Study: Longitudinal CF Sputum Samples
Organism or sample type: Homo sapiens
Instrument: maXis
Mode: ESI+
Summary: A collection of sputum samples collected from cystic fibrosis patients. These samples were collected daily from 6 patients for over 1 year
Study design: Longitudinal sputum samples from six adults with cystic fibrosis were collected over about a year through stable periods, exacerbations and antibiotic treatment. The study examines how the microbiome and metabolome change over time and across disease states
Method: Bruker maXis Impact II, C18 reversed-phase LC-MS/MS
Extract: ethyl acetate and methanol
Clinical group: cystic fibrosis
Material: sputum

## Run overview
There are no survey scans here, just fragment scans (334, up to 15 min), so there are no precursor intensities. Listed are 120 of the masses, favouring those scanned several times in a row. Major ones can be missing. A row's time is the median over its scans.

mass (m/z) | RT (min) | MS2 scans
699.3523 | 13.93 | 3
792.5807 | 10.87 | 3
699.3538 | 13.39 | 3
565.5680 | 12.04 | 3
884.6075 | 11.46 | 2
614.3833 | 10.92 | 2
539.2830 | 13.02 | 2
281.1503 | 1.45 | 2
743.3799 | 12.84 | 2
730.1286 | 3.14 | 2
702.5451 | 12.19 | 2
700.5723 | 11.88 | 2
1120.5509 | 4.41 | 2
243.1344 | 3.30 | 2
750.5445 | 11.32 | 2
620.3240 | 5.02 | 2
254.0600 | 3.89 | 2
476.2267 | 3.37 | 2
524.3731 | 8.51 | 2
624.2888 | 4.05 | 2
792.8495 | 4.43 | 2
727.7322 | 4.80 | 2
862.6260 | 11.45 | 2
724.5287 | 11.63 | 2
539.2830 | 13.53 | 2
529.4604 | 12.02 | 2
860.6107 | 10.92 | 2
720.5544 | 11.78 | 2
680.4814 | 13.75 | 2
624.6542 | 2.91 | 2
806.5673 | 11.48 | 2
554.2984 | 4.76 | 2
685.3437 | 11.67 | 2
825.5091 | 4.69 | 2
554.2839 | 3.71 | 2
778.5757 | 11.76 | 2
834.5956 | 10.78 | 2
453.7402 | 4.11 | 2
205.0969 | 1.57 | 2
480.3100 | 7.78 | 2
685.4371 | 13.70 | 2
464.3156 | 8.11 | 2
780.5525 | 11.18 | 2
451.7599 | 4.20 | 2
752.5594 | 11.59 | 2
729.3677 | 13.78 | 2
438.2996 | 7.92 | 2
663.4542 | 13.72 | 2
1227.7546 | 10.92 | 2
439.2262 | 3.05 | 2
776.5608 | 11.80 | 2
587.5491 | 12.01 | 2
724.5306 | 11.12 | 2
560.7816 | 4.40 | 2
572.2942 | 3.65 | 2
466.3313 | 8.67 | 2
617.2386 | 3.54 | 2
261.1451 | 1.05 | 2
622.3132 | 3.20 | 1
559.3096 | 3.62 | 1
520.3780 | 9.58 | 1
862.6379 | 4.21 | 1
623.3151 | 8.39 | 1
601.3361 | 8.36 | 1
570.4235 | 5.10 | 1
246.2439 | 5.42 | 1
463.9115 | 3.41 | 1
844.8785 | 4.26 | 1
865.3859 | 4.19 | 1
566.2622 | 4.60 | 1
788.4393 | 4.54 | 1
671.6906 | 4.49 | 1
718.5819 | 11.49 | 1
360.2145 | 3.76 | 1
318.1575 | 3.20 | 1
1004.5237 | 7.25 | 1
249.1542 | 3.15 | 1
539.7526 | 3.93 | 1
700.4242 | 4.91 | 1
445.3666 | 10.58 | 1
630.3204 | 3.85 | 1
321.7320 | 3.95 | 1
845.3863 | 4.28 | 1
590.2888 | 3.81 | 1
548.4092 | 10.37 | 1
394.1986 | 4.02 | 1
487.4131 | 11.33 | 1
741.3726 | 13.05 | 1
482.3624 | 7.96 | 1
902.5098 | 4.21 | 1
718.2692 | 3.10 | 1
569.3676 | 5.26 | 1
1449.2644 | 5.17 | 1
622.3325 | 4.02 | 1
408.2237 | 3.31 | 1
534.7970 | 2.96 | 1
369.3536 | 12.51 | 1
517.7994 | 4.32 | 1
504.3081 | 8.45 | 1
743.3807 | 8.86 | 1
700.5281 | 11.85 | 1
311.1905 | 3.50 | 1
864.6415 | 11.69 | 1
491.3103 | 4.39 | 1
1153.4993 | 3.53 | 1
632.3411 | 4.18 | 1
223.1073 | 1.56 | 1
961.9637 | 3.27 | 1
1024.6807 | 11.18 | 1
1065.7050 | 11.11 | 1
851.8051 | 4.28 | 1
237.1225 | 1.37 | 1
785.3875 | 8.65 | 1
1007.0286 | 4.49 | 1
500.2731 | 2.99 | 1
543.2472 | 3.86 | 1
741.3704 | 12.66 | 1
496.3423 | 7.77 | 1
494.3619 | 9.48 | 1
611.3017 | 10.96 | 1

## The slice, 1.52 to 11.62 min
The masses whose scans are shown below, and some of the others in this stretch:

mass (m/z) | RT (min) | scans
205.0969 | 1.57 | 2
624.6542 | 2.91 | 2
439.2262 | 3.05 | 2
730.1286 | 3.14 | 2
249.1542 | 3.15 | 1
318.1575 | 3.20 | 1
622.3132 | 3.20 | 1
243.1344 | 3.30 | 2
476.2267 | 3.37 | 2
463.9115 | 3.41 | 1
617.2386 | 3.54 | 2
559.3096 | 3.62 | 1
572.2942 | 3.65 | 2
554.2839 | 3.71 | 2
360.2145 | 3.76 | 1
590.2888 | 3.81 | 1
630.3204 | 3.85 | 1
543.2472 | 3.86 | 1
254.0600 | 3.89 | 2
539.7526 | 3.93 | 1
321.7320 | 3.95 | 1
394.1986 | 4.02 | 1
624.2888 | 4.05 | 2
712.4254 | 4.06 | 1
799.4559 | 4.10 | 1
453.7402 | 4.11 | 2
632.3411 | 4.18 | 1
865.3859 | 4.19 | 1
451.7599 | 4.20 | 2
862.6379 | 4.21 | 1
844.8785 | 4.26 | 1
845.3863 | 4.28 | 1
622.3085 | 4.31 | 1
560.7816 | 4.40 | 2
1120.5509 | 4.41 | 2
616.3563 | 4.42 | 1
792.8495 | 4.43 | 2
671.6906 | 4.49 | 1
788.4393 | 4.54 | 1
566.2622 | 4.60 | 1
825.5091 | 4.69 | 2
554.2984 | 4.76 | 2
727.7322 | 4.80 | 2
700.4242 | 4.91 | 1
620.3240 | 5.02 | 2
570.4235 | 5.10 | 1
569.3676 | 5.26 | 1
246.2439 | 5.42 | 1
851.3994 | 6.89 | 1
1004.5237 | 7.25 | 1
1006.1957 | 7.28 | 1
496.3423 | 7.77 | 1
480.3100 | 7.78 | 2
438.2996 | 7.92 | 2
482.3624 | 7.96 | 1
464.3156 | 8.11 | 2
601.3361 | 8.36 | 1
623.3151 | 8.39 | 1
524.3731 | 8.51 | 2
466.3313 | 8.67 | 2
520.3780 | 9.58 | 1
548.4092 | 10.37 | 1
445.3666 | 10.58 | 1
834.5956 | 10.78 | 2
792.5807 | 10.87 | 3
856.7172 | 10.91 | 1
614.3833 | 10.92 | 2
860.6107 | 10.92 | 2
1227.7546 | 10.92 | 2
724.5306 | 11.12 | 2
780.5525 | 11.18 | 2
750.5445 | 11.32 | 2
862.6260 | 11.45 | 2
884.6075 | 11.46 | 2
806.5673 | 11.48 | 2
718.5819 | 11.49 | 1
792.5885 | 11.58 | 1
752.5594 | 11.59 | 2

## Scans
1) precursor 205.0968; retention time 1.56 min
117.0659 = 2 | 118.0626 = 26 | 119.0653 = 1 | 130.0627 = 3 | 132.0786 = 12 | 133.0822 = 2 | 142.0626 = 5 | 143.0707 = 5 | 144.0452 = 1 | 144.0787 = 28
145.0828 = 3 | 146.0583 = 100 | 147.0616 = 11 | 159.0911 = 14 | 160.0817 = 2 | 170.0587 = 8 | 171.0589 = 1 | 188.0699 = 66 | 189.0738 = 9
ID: Putatively Tryptophan (C11H12N2O2, [M+H]+): NC(Cc1c[nH]c2ccccc12)C(=O)O. Compound class: Indoles and derivatives.
Peaks:
188.0699 C11H10NO2+
170.0587 C11H8NO+
159.0911 C10H11N2+ tryptophan immonium
146.0583 C9H8NO+
144.0787 C10H10N+
117.0659 C4H9N2O2+

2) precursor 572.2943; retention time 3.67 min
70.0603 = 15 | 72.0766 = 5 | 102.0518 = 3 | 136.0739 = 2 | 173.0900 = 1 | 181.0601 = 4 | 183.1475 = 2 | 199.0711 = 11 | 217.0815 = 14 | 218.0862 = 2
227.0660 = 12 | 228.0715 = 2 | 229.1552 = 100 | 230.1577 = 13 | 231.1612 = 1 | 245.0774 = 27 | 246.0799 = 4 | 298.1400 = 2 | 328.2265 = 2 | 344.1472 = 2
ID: Composition C25H42N5O10+; not identified further. Likely class: Carboxylic acids and derivatives.
Peaks:
245.0774 C12H11N3O3+•
229.1552 C14H19N3+•
227.0660 C9H11N2O5+
217.0815 C8H13N2O5+
199.0711 C8H11N2O4+

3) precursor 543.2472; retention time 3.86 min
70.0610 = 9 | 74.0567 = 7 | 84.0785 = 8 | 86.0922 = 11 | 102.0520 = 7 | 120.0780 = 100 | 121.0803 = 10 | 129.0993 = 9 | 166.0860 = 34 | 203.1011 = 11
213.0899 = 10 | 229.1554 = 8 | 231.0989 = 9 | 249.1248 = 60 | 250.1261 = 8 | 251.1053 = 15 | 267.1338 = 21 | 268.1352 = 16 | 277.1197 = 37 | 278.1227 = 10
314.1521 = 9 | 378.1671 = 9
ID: Ion C27H35N4O8+, likely [M+H]+ of C27H34N4O8; structure open.
Peaks:
378.1671 C23H24NO4+
277.1197 C19H17O2+
267.1338 C13H19N2O4+
251.1053 C17H15O2+
249.1248 C18H17O+
213.0899 C14H13O2+
203.1011 C8H15N2O4+
166.0860 C9H12NO2+
Chance of each structure for C27H34N4O8 [M+H]+:
CC(O)C(NC(=O)C(CCC(=O)O)NC(=O)C(N)Cc1ccccc1)C(=O)NC(Cc1ccccc1)C(=O)O (in silico): 0.16
other: 0.84

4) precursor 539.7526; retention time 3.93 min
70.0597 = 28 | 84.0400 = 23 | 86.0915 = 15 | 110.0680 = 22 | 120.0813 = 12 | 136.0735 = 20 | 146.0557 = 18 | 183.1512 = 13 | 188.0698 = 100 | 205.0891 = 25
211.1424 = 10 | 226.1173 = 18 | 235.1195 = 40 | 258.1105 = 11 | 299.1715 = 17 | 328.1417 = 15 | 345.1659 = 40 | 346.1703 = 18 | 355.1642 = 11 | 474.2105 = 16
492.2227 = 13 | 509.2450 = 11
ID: Fragments with one fitting formula: 120.0813 C8H10N+.

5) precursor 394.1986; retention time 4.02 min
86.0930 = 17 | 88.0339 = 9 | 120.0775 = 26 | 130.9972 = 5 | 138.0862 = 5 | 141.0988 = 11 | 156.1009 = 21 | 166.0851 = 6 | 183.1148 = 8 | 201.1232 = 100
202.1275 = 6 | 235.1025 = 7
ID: Tentatively Asp-Ile-Phe, CCC(C)C(NC(=O)C(N)CC(=O)O)C(=O)NC(Cc1ccccc1)C(=O)O or a related isomer (C19H27N3O6, [M+H]+). Likely class: Polypeptides.
Peaks:
201.1232 C9H17N2O3+
183.1148 C14H15+
166.0851 C9H12NO2+
156.1009 C8H14NO2+
138.0862 C3H12N3O3+
130.9972 C4H3O5+

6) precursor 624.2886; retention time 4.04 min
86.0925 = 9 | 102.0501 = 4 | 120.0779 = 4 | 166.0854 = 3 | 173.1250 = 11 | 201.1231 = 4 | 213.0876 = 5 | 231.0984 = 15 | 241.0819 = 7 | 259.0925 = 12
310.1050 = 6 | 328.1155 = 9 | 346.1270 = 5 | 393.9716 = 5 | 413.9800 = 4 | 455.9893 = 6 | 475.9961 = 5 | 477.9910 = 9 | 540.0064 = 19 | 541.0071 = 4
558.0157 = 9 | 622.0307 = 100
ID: Ion C28H42N5O11+, likely [M+H]+ of C28H41N5O11; structure open. Some main peaks are unassigned, so the spectrum may be mixed.

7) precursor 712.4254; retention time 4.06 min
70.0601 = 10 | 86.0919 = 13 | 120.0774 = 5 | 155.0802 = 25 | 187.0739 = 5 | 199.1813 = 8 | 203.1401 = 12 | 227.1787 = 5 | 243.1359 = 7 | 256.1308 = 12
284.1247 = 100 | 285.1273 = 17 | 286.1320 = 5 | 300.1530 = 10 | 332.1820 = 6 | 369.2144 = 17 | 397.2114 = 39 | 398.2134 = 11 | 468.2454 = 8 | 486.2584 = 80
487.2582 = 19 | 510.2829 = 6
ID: Ion C33H58N7O10+, likely [M+H]+ of C33H57N7O10; structure open. Likely class: Carboxylic acids and derivatives.
Peaks:
468.2454 C21H34N5O7+
369.2144 C22H29N2O3+
243.1359 C16H19O2+
227.1787 C17H23+
203.1401 C12H17N3+•
187.0739 C12H11O2+
155.0802 C7H11N2O2+

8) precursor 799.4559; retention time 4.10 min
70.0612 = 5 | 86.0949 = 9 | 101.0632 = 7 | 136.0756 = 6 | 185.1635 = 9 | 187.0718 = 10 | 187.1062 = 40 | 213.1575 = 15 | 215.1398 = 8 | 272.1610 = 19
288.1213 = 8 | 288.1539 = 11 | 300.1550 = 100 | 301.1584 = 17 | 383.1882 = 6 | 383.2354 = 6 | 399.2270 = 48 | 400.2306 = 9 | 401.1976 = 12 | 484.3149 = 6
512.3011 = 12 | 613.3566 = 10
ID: Fragments with one fitting formula: 136.0756 C8H10NO+, 86.0949 C5H12N+.

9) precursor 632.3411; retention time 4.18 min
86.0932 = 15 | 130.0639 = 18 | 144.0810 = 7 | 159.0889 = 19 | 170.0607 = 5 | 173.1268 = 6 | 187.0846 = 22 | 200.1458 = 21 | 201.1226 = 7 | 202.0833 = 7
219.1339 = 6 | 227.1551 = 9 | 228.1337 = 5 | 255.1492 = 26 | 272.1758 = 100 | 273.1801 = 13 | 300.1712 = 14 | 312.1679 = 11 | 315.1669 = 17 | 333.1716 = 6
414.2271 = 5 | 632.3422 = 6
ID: Fragments with one fitting formula: 144.0810 C10H10N+, 130.0639 C9H8N+.

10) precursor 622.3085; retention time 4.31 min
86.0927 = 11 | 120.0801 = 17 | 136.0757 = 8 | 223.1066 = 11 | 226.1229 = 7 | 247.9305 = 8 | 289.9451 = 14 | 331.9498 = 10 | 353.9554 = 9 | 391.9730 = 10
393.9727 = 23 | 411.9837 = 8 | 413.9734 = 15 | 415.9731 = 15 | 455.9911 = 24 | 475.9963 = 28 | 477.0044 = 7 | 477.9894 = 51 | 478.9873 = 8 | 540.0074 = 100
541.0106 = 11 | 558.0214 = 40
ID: Composition C29H44N5O10+; not identified further. This scan alone may not settle the call.

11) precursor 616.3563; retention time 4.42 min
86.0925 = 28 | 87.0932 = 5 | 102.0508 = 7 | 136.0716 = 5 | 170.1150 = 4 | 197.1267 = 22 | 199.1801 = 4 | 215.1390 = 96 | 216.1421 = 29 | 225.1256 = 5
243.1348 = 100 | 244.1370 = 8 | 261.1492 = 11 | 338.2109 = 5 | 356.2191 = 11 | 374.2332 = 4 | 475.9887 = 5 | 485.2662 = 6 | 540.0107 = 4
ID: Ion C28H50N5O10+, likely [M+H]+ of C28H49N5O10; structure open.
Peaks:
356.2191 C19H32O6+•
338.2109 C22H28NO2+
261.1492 C19H19N+•
225.1256 C16H17O+
215.1390 C10H19N2O3+
199.1801 C11H23N2O+
197.1267 C10H17N2O2+
136.0716 C3H10N3O3+

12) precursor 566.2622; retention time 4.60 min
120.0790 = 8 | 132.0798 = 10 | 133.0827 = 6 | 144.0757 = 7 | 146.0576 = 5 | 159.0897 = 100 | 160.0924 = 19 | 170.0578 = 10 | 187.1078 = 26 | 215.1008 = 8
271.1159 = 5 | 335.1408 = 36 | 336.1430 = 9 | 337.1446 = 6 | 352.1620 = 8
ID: Ion C29H36N5O7+, likely [M+H]+ of C29H35N5O7; structure open. Likely class: Polypeptides.
Peaks:
335.1408 C11H21N5O7+•
215.1008 C9H15N2O4+
187.1078 C8H15N2O3+
159.0897 C10H11N2+
144.0757 C5H10N3O2+
132.0798 C9H10N+
120.0790 C8H10N+
Chance of each structure for C29H35N5O7 [M+H]+:
CC(C)C(NC(=O)C(N)CC(=O)O)C(=O)NC(Cc1c[nH]c2ccccc12)C(=O)NC(Cc1ccccc1)C(=O)O (in silico): 0.13
CC(C)C(N)C(=O)NC(CC(=O)O)C(=O)NC(Cc1c[nH]c2ccccc12)C(=O)NC(Cc1ccccc1)C(=O)O (in silico): 0.05
other: 0.82

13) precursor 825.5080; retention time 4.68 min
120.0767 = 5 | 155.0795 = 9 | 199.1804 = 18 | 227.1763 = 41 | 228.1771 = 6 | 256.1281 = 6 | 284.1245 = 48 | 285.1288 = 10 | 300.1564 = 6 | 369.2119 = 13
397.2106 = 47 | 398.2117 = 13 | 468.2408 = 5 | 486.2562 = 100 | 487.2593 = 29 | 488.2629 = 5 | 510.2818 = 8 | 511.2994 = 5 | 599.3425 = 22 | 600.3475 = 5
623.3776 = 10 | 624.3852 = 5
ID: Tentative composition C39H69N8O11+.
Peaks:
199.1804 C11H23N2O+
120.0767 C3H10N3O2+

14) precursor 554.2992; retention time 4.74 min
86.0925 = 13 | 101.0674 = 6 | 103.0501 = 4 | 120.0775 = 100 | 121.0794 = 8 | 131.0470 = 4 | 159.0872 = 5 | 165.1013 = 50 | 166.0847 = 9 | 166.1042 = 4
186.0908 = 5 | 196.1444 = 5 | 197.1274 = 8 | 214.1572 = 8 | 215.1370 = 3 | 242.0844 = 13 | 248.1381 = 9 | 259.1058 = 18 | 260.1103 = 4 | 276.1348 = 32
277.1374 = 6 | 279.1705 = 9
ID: Ion C29H40N5O6+, likely [M+H]+ of C29H39N5O6; structure open. Likely class: Polypeptides.
Peaks:
279.1705 C15H23N2O3+
259.1058 C14H15N2O3+
248.1381 C13H18N3O2+
214.1572 C15H20N+
197.1274 C10H17N2O2+
186.0908 C12H12NO+
166.0847 C9H12NO2+
165.1013 C9H13N2O+
159.0872 C5H11N4O2+
Chance of each structure for C29H39N5O6 [M+H]+:
CC(C)CC(NC(=O)C(CCC(N)=O)NC(=O)C(N)Cc1ccccc1)C(=O)NC(Cc1ccccc1)C(=O)O (in silico): 0.11
CCC(C)C(NC(=O)C(CCC(N)=O)NC(=O)C(N)Cc1ccccc1)C(=O)NC(Cc1ccccc1)C(=O)O (in silico): 0.06
other: 0.83

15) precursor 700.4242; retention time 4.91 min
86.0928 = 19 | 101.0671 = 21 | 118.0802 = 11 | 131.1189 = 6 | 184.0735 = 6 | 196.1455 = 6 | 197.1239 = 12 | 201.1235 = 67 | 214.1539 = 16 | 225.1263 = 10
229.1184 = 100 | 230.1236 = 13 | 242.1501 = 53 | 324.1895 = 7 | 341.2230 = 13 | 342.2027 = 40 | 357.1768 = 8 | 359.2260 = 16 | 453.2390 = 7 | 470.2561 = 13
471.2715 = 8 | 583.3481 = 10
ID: Ion C32H58N7O10+, likely [M+H]+ of C32H57N7O10; structure open. Likely class: Carboxylic acids and derivatives.
Peaks:
471.2715 C17H39N6O9+
453.2390 C19H37N2O10+
359.2260 C16H31N4O5+
225.1263 C16H17O+
214.1539 C10H20N3O2+
201.1235 C9H17N2O3+
197.1239 C5H17N4O4+

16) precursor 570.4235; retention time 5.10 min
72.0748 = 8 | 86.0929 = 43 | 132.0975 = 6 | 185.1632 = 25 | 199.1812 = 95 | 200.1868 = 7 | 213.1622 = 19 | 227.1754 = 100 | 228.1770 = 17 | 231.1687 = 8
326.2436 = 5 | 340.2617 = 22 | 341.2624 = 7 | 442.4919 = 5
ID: Ion C29H56N5O6+, likely [M+H]+ of C29H55N5O6; structure open.

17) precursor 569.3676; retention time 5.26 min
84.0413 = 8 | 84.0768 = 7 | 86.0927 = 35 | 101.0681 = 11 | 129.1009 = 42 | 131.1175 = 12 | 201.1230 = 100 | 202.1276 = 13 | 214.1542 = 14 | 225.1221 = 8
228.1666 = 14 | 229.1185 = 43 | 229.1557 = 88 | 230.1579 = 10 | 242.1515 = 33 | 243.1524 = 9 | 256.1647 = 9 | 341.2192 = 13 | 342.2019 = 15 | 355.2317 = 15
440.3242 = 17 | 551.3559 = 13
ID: Ion C27H49N6O7+, likely [M+H]+ of C27H48N6O7; structure open.
Peaks:
551.3559 C27H47N6O6+
355.2317 C17H31N4O4+
342.2019 C16H28N3O5+
341.2192 C18H31NO5+•
256.1647 C12H22N3O3+
242.1515 C16H20NO+
225.1221 C11H17N2O3+
214.1542 C10H20N3O2+
201.1230 C9H17N2O3+
131.1175 C6H15N2O+
129.1009 C6H13N2O+

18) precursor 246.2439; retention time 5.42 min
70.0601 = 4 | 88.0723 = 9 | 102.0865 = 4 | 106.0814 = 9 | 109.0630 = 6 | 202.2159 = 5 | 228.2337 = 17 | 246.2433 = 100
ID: Composition C14H32NO2+; not identified further. This scan alone may not settle the call.

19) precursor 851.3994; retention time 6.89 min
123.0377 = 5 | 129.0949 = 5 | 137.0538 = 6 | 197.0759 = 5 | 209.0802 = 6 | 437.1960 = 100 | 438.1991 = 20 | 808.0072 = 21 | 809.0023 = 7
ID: Tentative composition C48H60NaO12+.
Peaks:
209.0802 C11H13O4+
197.0759 C8H14NaO4+

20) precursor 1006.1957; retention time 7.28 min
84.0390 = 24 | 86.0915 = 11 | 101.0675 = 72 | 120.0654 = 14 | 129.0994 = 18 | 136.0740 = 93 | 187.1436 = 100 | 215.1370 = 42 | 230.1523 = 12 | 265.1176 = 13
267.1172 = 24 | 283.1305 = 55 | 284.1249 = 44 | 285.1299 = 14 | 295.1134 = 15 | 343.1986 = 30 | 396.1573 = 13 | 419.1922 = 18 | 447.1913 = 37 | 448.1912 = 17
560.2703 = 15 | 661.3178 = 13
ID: Fragments with one fitting formula: 120.0654 C4H10NO3+.

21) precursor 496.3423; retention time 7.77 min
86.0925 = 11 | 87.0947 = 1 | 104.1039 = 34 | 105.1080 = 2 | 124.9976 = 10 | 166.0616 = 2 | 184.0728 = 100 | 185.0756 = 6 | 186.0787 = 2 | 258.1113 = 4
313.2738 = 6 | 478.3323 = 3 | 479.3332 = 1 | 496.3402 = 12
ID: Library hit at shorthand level: LPC 16:0 | C24H50NO7P | [M+H]+. Compound class: lysophosphatidylcholine.
Peaks:
496.3402 C24H51NO7P+ (precursor)
313.2738 C19H37O3+
184.0728 C5H15NO4P+
166.0616 C5H13NO3P+

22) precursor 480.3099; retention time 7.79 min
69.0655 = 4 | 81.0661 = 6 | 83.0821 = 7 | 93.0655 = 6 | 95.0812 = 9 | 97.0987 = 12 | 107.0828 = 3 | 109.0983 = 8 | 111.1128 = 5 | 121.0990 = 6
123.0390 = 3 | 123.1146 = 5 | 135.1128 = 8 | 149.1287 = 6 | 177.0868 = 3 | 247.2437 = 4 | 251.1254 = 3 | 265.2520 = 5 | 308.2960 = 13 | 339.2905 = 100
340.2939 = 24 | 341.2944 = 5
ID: Level 3: LPE 18:1 | C23H46NO7P | [M+H]+. Double-bond position and branching are not determined.
Peaks:
265.2520 C18H33O+

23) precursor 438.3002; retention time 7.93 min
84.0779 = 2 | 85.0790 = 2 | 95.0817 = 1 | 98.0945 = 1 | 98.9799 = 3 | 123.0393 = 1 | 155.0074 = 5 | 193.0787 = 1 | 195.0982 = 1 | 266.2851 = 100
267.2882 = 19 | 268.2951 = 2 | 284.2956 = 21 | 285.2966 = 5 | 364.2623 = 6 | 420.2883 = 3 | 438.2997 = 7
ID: Tentative composition C21H45NO6P+. This ion alone may not settle the call.

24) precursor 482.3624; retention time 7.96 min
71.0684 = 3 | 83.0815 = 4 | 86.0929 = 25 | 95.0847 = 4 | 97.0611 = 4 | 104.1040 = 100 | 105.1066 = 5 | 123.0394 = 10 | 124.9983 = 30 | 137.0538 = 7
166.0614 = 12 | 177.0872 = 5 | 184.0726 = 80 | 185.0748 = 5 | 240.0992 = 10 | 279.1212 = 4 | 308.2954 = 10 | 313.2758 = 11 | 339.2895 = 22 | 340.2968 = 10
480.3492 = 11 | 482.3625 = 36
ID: Ion C24H53NO6P+, likely [M+H]+ of C24H52NO6P; structure open. Likely class: Glycerophospholipids. This scan alone may not settle the call.
Peaks:
482.3625 C24H53NO6P+ (precursor)
339.2895 C21H39O3+
313.2758 C22H35N+•
184.0726 C5H15NO4P+
166.0614 C5H13NO3P+
124.9983 C2H6O4P+
95.0847 C7H11+

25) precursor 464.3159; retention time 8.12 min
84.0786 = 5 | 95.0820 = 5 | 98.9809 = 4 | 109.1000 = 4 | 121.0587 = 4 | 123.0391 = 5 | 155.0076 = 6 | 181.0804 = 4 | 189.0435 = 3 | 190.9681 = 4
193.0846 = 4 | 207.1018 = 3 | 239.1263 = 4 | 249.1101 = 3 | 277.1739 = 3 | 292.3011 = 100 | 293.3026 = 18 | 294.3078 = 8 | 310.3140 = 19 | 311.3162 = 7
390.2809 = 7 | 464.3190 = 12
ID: Composition C23H47NO6P+; not identified further. This scan alone may not settle the call.

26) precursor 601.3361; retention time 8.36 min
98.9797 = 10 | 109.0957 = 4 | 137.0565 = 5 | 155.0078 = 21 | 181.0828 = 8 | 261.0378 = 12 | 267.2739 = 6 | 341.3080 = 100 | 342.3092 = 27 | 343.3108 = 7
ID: Tentative composition C27H54O12P+. This ion alone may not settle the call.

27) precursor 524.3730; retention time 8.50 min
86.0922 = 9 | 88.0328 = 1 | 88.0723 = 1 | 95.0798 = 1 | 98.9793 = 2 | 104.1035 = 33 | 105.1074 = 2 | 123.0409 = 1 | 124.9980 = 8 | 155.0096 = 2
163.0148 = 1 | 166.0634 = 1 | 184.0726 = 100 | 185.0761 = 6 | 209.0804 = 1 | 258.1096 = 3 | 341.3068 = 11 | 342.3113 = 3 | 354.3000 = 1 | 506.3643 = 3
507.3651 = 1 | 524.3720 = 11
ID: Lipid LPC 18:0 (C26H54NO7P, [M+H]+), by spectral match. Belongs to lysophosphatidylcholine.
Peaks:
524.3720 C26H55NO7P+ (precursor)
341.3068 C24H39N+•
184.0726 C5H15NO4P+
166.0634 C12H8N+
124.9980 C2H6O4P+

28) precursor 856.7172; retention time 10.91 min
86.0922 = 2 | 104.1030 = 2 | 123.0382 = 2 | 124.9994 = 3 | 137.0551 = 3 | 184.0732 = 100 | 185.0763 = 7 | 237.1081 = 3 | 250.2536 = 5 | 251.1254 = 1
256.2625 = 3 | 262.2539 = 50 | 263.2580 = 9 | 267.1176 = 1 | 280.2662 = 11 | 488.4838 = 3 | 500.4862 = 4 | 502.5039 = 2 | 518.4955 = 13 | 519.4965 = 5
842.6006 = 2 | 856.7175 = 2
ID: ether phosphatidylcholine; PC O-42:2; C50H98NO7P; [M+H]+.

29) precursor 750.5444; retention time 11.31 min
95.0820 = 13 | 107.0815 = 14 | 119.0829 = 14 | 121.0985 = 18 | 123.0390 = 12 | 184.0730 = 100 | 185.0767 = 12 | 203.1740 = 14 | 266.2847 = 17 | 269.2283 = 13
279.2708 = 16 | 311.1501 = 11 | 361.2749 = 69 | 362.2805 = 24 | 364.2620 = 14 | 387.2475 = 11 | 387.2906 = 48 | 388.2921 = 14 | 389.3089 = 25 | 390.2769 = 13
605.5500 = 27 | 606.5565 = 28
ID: Composition C43H77NO7P+; not identified further. Likely class: Glycerophospholipids.
Peaks:
606.5565 C42H72NO+
387.2906 C28H37N+•
387.2475 C17H40O7P+
364.2620 C25H34NO+
361.2749 C26H35N+•
311.1501 C19H21NO3+•
266.2847 C18H36N+
184.0730 C5H15NO4P+

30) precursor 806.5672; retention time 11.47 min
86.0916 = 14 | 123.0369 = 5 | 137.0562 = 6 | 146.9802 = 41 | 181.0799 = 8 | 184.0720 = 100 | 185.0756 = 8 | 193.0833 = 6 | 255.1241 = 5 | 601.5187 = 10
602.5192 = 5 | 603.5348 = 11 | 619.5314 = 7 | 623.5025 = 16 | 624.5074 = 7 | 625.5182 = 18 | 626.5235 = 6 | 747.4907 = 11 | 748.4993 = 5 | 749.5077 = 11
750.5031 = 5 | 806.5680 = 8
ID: Ion C46H81NO8P+, likely [M+H]+ of C46H80NO8P; structure open. Likely class: Glycerophospholipids.
Peaks:
806.5680 C46H81NO8P+ (precursor)
750.5031 C42H73NO8P+
749.5077 C43H74O8P+
747.4907 C43H72O8P+
184.0720 C5H15NO4P+

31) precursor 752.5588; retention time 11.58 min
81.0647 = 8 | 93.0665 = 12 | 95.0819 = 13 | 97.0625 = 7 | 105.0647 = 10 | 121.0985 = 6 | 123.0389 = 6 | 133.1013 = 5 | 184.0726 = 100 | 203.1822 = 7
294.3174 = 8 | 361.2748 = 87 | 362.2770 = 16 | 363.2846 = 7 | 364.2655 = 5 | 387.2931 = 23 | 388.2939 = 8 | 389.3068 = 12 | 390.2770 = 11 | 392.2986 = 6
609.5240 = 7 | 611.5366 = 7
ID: Composition C43H79NO7P+; not identified further. Likely class: Glycerophospholipids.
Peaks:
611.5366 C41H71O3+
609.5240 C41H69O3+
389.3068 C28H39N+•
363.2846 C23H39O3+
361.2748 C26H35N+•
184.0726 C5H15NO4P+
133.1013 C10H13+

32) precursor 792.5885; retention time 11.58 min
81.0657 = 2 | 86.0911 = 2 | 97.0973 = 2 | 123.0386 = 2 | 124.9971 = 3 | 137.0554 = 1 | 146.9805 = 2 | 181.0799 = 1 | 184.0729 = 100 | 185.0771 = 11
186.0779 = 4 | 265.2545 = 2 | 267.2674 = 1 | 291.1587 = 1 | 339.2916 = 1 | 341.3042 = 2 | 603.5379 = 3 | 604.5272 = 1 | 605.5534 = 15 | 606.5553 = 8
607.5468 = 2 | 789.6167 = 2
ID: [M+H]+ of PC O-38:6, C46H82NO7P (rule-based lipid annotation). Only the total of carbons and double bonds is known.
Peaks:
605.5534 C42H71NO+•
184.0729 C5H15NO4P+

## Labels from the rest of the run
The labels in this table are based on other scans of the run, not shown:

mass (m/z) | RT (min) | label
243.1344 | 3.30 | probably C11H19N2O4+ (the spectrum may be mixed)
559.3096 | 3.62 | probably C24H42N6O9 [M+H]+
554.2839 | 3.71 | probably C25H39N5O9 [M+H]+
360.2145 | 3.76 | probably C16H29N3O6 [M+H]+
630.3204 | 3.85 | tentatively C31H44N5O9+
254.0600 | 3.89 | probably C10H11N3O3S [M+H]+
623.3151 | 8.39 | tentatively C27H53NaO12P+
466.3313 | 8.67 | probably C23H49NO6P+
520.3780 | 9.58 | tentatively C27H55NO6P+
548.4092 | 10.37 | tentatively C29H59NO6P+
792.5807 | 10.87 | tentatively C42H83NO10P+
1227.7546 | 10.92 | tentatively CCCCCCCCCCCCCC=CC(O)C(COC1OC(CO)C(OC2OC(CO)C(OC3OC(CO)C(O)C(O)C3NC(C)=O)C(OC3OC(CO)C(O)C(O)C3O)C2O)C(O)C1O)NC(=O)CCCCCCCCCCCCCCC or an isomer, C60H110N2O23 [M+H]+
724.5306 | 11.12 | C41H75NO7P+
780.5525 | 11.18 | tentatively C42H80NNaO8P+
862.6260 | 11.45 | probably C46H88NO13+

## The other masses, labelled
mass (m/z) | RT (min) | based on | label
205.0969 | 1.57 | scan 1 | putatively Tryptophan, C11H12N2O2 [M+H]+
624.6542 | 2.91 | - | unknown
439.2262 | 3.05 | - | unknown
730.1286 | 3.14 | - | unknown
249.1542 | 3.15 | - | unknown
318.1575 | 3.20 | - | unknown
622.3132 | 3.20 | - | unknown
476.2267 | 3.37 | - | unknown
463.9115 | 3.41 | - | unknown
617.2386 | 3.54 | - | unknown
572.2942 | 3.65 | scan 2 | C25H42N5O10+
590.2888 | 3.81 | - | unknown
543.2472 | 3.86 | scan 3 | probably C27H34N4O8 [M+H]+
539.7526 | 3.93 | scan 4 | unknown
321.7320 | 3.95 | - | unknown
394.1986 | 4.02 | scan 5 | tentatively Asp-Ile-Phe or an isomer, C19H27N3O6 [M+H]+
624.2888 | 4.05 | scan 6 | probably C28H41N5O11 [M+H]+ (the spectrum may be mixed)
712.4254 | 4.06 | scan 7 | probably C33H57N7O10 [M+H]+
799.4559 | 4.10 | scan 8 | unknown
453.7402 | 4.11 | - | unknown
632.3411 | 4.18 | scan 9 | unknown
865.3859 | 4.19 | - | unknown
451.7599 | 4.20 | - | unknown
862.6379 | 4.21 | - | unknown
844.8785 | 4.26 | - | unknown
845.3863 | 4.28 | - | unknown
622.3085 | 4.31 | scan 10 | probably C29H44N5O10+
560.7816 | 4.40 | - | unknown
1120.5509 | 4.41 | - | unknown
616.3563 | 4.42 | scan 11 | probably C28H49N5O10 [M+H]+
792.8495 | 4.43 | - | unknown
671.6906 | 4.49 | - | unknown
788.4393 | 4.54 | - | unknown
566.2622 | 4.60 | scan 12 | probably C29H35N5O7 [M+H]+
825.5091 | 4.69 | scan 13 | tentatively C39H69N8O11+
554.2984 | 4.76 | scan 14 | probably C29H39N5O6 [M+H]+
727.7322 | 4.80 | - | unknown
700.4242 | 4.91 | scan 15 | probably C32H57N7O10 [M+H]+
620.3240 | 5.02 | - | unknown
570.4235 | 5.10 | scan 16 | probably C29H55N5O6 [M+H]+
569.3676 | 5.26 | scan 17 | probably C27H48N6O7 [M+H]+
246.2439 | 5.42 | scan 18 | probably C14H32NO2+
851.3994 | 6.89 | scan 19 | tentatively C48H60NaO12+
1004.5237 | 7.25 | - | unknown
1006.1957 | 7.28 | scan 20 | unknown
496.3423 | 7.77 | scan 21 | putatively LPC 16:0, C24H50NO7P [M+H]+
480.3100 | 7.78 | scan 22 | LPE 18:1, C23H46NO7P [M+H]+
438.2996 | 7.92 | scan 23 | tentatively C21H45NO6P+
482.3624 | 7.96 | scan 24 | probably C24H52NO6P [M+H]+
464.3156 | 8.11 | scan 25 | probably C23H47NO6P+
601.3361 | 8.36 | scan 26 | tentatively C27H54O12P+
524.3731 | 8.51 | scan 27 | putatively LPC 18:0, C26H54NO7P [M+H]+
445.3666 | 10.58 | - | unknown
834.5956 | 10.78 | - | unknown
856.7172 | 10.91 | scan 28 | PC O-42:2, C50H98NO7P [M+H]+
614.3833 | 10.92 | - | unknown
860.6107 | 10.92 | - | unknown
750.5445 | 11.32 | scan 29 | C43H77NO7P+
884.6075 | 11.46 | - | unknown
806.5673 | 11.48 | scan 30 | probably C46H80NO8P [M+H]+
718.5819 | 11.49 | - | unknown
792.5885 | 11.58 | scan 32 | PC O-38:6, C46H82NO7P [M+H]+
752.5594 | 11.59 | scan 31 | C43H79NO7P+